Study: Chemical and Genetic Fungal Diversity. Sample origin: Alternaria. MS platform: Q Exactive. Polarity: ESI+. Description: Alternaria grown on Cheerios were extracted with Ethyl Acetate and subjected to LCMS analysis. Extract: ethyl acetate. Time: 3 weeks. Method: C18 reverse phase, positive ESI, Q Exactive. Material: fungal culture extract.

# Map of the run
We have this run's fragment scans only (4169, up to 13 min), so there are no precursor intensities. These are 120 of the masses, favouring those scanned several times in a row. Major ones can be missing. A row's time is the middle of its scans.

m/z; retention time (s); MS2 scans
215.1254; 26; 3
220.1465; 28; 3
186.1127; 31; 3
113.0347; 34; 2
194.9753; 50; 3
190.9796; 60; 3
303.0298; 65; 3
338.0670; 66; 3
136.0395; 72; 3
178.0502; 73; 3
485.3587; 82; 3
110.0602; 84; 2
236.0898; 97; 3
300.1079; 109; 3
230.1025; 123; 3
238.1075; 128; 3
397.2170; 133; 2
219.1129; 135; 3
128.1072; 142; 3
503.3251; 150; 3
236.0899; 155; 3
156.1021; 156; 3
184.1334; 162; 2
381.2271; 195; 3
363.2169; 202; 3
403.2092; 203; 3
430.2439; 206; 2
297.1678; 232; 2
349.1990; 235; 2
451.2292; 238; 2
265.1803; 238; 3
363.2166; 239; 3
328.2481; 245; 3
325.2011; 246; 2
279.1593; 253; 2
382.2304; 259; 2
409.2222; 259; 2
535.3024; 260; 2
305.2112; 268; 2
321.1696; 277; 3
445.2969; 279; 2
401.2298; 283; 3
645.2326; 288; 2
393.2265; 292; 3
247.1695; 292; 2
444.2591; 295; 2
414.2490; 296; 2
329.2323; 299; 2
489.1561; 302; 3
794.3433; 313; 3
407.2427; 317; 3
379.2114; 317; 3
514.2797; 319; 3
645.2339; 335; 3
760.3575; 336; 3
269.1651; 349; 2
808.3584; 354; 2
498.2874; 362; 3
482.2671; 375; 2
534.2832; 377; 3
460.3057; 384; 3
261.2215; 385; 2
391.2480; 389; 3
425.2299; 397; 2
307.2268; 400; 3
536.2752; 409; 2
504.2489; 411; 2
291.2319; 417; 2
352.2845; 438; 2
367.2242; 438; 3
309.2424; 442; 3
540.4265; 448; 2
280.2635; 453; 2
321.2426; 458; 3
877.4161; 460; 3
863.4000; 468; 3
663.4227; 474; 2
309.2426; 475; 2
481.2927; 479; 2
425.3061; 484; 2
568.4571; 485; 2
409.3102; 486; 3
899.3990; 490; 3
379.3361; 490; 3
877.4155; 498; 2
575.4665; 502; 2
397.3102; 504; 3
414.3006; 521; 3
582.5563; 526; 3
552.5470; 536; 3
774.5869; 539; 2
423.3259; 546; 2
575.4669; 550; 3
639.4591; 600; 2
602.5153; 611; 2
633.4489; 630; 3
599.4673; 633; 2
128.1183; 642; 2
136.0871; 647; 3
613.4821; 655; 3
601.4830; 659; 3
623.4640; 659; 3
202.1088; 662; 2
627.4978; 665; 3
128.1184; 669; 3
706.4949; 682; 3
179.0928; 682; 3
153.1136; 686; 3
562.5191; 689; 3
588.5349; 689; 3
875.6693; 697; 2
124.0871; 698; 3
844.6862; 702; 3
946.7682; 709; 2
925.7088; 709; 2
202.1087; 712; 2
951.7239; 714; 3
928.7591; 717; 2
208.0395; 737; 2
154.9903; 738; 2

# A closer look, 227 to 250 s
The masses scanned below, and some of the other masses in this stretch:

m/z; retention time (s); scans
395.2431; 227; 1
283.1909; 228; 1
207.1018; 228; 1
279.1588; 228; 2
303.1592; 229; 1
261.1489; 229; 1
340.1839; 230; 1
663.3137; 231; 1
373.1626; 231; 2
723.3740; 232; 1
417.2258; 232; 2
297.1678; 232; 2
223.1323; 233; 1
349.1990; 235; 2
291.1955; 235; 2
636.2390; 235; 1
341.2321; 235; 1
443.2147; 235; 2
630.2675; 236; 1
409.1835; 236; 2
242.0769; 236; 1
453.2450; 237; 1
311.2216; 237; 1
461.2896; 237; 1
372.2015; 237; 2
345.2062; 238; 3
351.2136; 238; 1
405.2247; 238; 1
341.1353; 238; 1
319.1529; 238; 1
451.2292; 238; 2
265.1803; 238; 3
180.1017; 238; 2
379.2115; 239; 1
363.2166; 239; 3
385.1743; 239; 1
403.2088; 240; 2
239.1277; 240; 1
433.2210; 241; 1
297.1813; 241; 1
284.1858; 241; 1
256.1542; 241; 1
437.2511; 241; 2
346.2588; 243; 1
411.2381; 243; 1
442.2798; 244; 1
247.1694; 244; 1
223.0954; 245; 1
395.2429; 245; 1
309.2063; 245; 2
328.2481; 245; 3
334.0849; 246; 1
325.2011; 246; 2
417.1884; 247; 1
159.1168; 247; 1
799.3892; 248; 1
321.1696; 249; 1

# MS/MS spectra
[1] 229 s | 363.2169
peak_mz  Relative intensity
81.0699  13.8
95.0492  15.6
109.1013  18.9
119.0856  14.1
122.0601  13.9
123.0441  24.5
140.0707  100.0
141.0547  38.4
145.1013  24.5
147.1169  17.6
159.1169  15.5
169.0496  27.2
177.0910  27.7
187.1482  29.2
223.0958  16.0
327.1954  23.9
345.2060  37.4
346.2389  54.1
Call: Ion C21H31O5+, likely [M+H]+ of C21H30O5; structure open. Estimated probability 0.80.
Peak assignments: 345.2060 C21H29O4+; 327.1954 C21H27O3+; 223.0958 C12H15O4+; 187.1482 C14H19+; 177.0910 C11H13O2+; 169.0496 C8H9O4+; 159.1169 C12H15+; 147.1169 C11H15+; 145.1013 C11H13+; 141.0547 C7H9O3+; 123.0441 C7H7O2+; 119.0856 C9H11+; 109.1013 C8H13+; 95.0492 C6H7O+; 81.0699 C6H9+

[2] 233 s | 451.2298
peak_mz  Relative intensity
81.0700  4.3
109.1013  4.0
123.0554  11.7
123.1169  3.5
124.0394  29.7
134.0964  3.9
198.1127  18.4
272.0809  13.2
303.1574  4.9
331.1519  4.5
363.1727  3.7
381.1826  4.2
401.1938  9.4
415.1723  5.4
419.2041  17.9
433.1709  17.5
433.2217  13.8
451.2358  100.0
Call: Mass differences fit CH4O to 419.2041. By mass alone: 134.0964 C9H12N+, 124.0394 C6H6NO2+, 123.1169 C9H15+, 123.0554 C6H7N2O+, 109.1013 C8H13+, 81.0700 C6H9+.

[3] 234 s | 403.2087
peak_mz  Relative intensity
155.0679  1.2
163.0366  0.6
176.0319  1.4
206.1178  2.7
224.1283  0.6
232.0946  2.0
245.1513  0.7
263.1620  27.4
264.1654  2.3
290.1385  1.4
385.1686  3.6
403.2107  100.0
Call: Ion C21H32NaO6+, likely [M+Na]+ of C21H32O6; structure open. Estimated probability 0.84.
Peak assignments: 403.2107 C21H32NaO6+ (precursor); 263.1620 C14H24NaO3+; 155.0679 C6H12NaO3+

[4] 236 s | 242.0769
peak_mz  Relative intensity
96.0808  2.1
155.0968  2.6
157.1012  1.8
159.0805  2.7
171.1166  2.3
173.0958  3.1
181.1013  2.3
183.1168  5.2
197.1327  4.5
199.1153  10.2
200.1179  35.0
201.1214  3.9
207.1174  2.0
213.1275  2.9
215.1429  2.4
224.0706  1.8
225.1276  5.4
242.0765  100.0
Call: By mass alone: 96.0808 C6H10N+.

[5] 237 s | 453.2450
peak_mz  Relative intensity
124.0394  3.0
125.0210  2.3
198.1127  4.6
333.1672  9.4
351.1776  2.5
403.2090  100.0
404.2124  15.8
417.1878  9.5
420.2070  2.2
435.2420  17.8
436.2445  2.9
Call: Ion formula probably C22H38NaO8+. Estimated probability 0.51.
Peak assignments: 333.1672 C17H26NaO5+

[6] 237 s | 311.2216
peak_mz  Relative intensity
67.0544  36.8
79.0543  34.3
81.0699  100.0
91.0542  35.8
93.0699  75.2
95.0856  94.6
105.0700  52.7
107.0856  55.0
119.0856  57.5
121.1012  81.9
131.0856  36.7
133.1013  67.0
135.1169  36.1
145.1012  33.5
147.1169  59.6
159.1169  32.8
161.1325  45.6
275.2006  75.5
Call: Ion formula C18H31O4+; adduct and structure open. Estimated probability 1.00.
Peak assignments: 275.2006 C18H27O2+; 161.1325 C12H17+; 159.1169 C12H15+; 147.1169 C11H15+; 145.1012 C11H13+; 135.1169 C10H15+; 133.1013 C10H13+; 131.0856 C10H11+; 119.0856 C9H11+; 107.0856 C8H11+; 105.0700 C8H9+; 95.0856 C7H11+; 93.0699 C7H9+; 91.0542 C7H7+; 81.0699 C6H9+; 79.0543 C6H7+; 67.0544 C5H7+

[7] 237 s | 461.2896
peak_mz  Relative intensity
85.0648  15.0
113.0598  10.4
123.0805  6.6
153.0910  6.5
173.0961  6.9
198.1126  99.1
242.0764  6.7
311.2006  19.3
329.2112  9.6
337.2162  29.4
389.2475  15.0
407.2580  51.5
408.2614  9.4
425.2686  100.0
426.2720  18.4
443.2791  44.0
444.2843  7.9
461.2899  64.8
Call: Ion C27H41O6+, likely [M+H]+ of C27H40O6; structure open. Estimated probability 0.73.
Peak assignments: 461.2899 C27H41O6+ (precursor); 443.2791 C27H39O5+; 425.2686 C27H37O4+; 407.2580 C27H35O3+; 389.2475 C27H33O2+; 329.2112 C21H29O3+; 311.2006 C21H27O2+; 173.0961 C12H13O+; 153.0910 C9H13O2+; 123.0805 C8H11O+; 113.0598 C6H9O2+; 85.0648 C5H9O+

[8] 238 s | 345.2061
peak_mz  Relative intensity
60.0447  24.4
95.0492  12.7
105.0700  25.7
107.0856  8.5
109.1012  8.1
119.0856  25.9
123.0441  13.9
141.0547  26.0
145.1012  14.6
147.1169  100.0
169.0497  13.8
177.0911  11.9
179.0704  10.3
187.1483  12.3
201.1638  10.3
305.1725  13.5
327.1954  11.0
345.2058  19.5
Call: Appears at about the same time as scan 1, and together they fit one molecule, C21H30O5, as [M+H]+ there and [M+H-H2O]+ here. That would make the ion C21H29O4+.
Peak assignments: 345.2058 C21H29O4+ (precursor); 327.1954 C21H27O3+; 201.1638 C15H21+; 187.1483 C14H19+; 179.0704 C10H11O3+; 177.0911 C11H13O2+; 169.0497 C8H9O4+; 147.1169 C11H15+; 145.1012 C11H13+; 141.0547 C7H9O3+; 123.0441 C7H7O2+; 119.0856 C9H11+; 109.1012 C8H13+; 107.0856 C8H11+; 105.0700 C8H9+; 95.0492 C6H7O+

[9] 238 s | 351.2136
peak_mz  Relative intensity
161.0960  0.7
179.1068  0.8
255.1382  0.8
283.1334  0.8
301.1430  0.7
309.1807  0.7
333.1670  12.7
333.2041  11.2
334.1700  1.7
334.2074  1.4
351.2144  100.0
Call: Ion C18H32NaO5+, likely [M+Na]+ of C18H32O5; structure open.

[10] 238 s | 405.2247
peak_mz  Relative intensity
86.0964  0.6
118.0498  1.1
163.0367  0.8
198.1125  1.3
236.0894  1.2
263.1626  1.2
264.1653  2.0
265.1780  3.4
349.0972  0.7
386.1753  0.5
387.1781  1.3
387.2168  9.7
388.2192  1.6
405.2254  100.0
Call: Ion formula probably C21H34NaO6+. A better scan would help confirm this.

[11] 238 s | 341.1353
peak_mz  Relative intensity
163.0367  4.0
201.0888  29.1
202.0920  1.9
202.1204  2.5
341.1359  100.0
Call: Ion formula C18H22NaO5+; adduct and structure open. Another ion of the same compound would help confirm this. Estimated probability 0.96.
Peak assignments: 341.1359 C18H22NaO5+ (precursor); 201.0888 C11H14NaO2+; 163.0367 C7H8NaO3+

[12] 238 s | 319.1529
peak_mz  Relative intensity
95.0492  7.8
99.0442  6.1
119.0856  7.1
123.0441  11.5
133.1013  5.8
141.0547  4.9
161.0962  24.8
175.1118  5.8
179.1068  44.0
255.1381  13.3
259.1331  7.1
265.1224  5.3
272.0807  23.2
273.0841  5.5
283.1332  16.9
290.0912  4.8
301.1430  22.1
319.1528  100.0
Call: Ion formula C18H23O5+; adduct and structure open. Estimated probability 0.99.
Peak assignments: 319.1528 C18H23O5+ (precursor); 301.1430 C18H21O4+; 283.1332 C18H19O3+; 265.1224 C18H17O2+; 259.1331 C16H19O3+; 255.1381 C17H19O2+; 179.1068 C11H15O2+; 175.1118 C12H15O+; 161.0962 C11H13O+; 141.0547 C7H9O3+; 133.1013 C10H13+; 123.0441 C7H7O2+; 119.0856 C9H11+; 99.0442 C5H7O2+; 95.0492 C6H7O+

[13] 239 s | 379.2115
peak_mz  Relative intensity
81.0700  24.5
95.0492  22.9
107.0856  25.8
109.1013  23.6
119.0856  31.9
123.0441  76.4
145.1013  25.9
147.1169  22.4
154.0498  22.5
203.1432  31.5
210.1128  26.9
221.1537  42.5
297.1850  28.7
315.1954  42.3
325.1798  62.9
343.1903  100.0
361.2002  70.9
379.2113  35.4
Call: Ion formula C21H31O6+; adduct and structure open. Estimated probability 1.00.
Peak assignments: 379.2113 C21H31O6+ (precursor); 361.2002 C21H29O5+; 343.1903 C21H27O4+; 325.1798 C21H25O3+; 315.1954 C20H27O3+; 297.1850 C20H25O2+; 221.1537 C14H21O2+; 203.1432 C14H19O+; 147.1169 C11H15+; 145.1013 C11H13+; 123.0441 C7H7O2+; 119.0856 C9H11+; 109.1013 C8H13+; 107.0856 C8H11+; 95.0492 C6H7O+; 81.0700 C6H9+

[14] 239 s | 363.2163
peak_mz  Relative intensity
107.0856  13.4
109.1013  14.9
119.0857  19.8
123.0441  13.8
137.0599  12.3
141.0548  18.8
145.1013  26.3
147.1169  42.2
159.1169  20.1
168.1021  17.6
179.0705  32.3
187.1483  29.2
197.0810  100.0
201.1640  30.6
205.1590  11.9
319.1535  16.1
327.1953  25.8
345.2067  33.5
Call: Ion formula C21H31O5+; adduct and structure open. Estimated probability 1.00.
Peak assignments: 345.2067 C21H29O4+; 327.1953 C21H27O3+; 319.1535 C18H23O5+; 205.1590 C14H21O+; 201.1640 C15H21+; 197.0810 C10H13O4+; 187.1483 C14H19+; 179.0705 C10H11O3+; 159.1169 C12H15+; 147.1169 C11H15+; 145.1013 C11H13+; 141.0548 C7H9O3+; 137.0599 C8H9O2+; 123.0441 C7H7O2+; 119.0857 C9H11+; 109.1013 C8H13+; 107.0856 C8H11+

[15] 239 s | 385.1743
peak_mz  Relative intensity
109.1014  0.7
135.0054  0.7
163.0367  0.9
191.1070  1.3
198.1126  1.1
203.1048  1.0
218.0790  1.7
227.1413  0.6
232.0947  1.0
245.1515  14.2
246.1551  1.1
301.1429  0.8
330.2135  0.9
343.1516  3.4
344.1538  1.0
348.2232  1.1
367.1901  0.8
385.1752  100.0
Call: Ion formula probably C19H26N2NaO5+. Estimated probability 0.51.
Peak assignments: 385.1752 C19H26N2NaO5+ (precursor); 343.1516 C18H24NaO5+; 301.1429 C18H21O4+; 245.1515 C14H22NaO2+; 232.0947 C11H15NNaO3+; 227.1413 C14H20NaO+; 218.0790 C10H13NNaO3+; 203.1048 C11H16NaO2+; 198.1126 C10H16NO3+; 191.1070 C12H15O2+; 163.0367 C7H8NaO3+; 135.0054 C5H4NaO3+; 109.1014 C8H13+

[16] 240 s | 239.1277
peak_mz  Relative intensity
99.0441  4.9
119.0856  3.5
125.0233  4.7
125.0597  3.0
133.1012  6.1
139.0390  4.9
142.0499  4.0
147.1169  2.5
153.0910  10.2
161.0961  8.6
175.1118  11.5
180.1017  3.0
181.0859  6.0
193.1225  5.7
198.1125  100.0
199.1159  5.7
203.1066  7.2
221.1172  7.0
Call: Ion C13H19O4+, likely [M+H]+ of C13H18O4; structure open. Much of the strong signal is not assigned to this ion.

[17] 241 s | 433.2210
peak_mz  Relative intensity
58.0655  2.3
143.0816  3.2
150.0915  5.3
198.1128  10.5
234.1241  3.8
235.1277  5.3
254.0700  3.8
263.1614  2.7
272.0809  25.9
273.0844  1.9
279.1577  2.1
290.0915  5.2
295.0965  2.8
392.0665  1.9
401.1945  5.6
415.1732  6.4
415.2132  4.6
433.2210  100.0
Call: Mass differences fit CH4O to 401.1945. By mass alone: 150.0915 C9H12NO+, 143.0816 C6H11N2O2+, 58.0655 C3H8N+.

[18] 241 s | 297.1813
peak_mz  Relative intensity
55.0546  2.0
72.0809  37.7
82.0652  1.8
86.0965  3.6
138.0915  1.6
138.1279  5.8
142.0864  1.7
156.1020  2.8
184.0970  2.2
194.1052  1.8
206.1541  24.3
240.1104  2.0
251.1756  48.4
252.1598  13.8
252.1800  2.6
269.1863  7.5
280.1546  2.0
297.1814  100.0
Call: Ion formula C15H25N2O4+; adduct and structure open. Estimated probability 0.99.
Peak assignments: 297.1814 C15H25N2O4+ (precursor); 280.1546 C15H22NO4+; 269.1863 C14H25N2O3+; 252.1598 C14H22NO3+; 251.1756 C14H23N2O2+; 206.1541 C13H20NO+; 184.0970 C9H14NO3+; 156.1020 C8H14NO2+; 138.1279 C9H16N+; 86.0965 C5H12N+; 72.0809 C4H10N+; 55.0546 C4H7+

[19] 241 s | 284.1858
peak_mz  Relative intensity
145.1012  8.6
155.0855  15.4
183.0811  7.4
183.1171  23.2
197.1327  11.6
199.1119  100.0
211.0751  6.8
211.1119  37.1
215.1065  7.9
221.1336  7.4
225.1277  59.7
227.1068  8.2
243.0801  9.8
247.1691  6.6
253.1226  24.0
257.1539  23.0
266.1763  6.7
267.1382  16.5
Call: Ion C15H26NO4+, likely [M+NH4]+ of C15H22O4; structure open.

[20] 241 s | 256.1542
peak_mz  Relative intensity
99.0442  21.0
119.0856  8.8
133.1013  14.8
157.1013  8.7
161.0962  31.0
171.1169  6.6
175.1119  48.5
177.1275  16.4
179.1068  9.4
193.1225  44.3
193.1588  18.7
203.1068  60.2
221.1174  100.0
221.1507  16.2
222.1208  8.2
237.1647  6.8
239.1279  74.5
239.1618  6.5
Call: Elutes with scan 16, and the two masses fit one molecule, C13H18O4, as [M+H]+ there and [M+NH4]+ here. The ion is then C13H22NO4+.
Structure candidates for C13H18O4 [M+NH4]+, most likely first: 6% CC12CCC(O)(CC=CC3CC(=O)OC3C1)O2; 5% CC12CCC(=O)C(CCC(=O)O)C1CCC2=O; 89% other
Peak assignments: 239.1279 C13H19O4+; 221.1174 C13H17O3+; 203.1068 C13H15O2+; 193.1225 C12H17O2+; 179.1068 C11H15O2+; 177.1275 C12H17O+; 175.1119 C12H15O+; 161.0962 C11H13O+; 157.1013 C12H13+; 133.1013 C10H13+; 119.0856 C9H11+; 99.0442 C5H7O2+

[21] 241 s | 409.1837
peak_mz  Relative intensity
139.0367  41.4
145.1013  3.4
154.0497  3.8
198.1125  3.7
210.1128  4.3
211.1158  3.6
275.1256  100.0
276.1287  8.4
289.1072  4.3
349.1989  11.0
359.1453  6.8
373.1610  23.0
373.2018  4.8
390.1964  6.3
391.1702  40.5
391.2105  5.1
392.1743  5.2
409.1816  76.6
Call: Ion C19H30NaO8+, likely [M+Na]+ of C19H30O8; structure open. Estimated probability 0.81.
Peak assignments: 409.1816 C19H30NaO8+ (precursor); 289.1072 C16H17O5+; 275.1256 C14H20NaO4+; 139.0367 C5H8NaO3+

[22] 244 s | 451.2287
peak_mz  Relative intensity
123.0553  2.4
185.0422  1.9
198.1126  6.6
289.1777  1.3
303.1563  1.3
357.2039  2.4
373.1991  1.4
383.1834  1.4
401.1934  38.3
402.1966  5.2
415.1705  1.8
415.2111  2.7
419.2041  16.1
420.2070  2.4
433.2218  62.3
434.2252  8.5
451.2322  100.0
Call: Ion C22H36NaO8+, likely [M+Na]+ of C22H36O8; structure open.

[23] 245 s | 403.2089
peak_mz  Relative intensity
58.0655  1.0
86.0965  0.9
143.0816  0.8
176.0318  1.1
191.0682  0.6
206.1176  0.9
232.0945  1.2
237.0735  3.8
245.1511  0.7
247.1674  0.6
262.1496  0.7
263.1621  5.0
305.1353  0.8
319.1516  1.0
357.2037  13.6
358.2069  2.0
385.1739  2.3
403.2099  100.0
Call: Ion C21H32NaO6+, likely [M+Na]+ of C21H32O6; structure open. Estimated probability 0.89.
Peak assignments: 403.2099 C21H32NaO6+ (precursor); 357.2037 C20H30NaO4+; 319.1516 C16H24NaO5+; 305.1353 C15H22NaO5+; 263.1621 C14H24NaO3+; 247.1674 C14H24NaO2+; 245.1511 C14H22NaO2+; 237.0735 C10H14NaO5+; 191.0682 C9H12NaO3+

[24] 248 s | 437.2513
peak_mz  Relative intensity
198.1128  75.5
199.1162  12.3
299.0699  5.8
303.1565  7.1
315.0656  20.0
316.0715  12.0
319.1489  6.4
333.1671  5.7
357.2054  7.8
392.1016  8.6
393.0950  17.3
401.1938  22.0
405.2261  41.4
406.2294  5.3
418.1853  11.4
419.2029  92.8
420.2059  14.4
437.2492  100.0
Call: Ion formula probably C22H38NaO7+. Another ion of the same compound would help confirm this.

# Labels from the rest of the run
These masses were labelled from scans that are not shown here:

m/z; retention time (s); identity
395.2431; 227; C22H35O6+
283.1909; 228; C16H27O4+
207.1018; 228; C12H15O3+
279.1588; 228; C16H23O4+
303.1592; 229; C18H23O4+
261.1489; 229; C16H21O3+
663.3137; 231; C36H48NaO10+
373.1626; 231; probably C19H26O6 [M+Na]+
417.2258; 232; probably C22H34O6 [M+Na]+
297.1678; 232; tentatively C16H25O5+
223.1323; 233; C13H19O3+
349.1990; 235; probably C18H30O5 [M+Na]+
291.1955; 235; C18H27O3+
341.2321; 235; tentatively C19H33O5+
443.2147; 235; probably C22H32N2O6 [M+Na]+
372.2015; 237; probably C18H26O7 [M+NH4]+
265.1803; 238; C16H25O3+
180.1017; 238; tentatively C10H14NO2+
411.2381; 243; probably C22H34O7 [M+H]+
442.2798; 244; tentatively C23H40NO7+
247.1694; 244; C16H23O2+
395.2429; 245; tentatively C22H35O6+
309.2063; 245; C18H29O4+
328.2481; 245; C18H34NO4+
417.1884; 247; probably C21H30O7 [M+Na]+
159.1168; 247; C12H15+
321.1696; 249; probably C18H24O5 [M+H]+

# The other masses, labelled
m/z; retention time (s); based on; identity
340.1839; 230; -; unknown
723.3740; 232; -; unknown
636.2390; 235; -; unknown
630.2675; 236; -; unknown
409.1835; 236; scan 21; probably C19H30O8 [M+Na]+
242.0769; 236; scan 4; unknown
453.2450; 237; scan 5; tentatively C22H38NaO8+
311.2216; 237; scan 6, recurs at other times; C18H31O4+ (perhaps background, or a peak's tail)
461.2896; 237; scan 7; probably C27H40O6 [M+H]+
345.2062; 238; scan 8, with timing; probably [M+H-H2O]+ of the molecule that gives 363.2166 (C21H30O5)
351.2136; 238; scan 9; probably C18H32O5 [M+Na]+
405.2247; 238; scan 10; tentatively C21H34NaO6+
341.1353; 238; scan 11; probably C18H22NaO5+
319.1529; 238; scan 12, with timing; probably [M+H-2H2O]+ of the molecule that gives 372.2015 (C18H26O7)
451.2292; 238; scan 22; probably C22H36O8 [M+Na]+
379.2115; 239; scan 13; C21H31O6+
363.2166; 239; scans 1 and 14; probably C21H30O5 [M+H]+
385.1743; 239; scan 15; tentatively C19H26N2NaO5+
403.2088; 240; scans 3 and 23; probably C21H32O6 [M+Na]+
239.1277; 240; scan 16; probably C13H18O4 [M+H]+ (the spectrum may be mixed)
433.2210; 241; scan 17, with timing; probably [M+Na]+ of the molecule that gives 411.2381 (C22H34O7)
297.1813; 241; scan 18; C15H25N2O4+
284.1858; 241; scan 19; probably C15H22O4 [M+NH4]+
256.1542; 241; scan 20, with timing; probably [M+NH4]+ of the molecule that gives 239.1277 (C13H18O4)
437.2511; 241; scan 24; tentatively C22H38NaO7+
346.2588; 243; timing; probably [M+NH4]+ of the molecule that gives 351.2136 (C18H32O5)
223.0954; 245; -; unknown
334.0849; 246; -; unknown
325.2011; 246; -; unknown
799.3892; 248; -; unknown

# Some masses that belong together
- At 237 s, 2 masses probably come from one molecule, C18H26O7: 372.2015 [M+NH4]+ and 319.1529 [M+H-2H2O]+.
- At 238 s, 2 masses probably come from one molecule, C18H32O5: 351.2136 [M+Na]+ and 346.2588 [M+NH4]+.
- At 239 s, 2 masses probably come from one molecule, C21H30O5: 363.2166 [M+H]+ and 345.2062 [M+H-H2O]+.
- At 240 s, 2 masses probably come from one molecule, C13H18O4: 239.1277 [M+H]+ and 256.1542 [M+NH4]+.
- At 243 s, 2 masses probably come from one molecule, C22H34O7: 411.2381 [M+H]+ and 433.2210 [M+Na]+.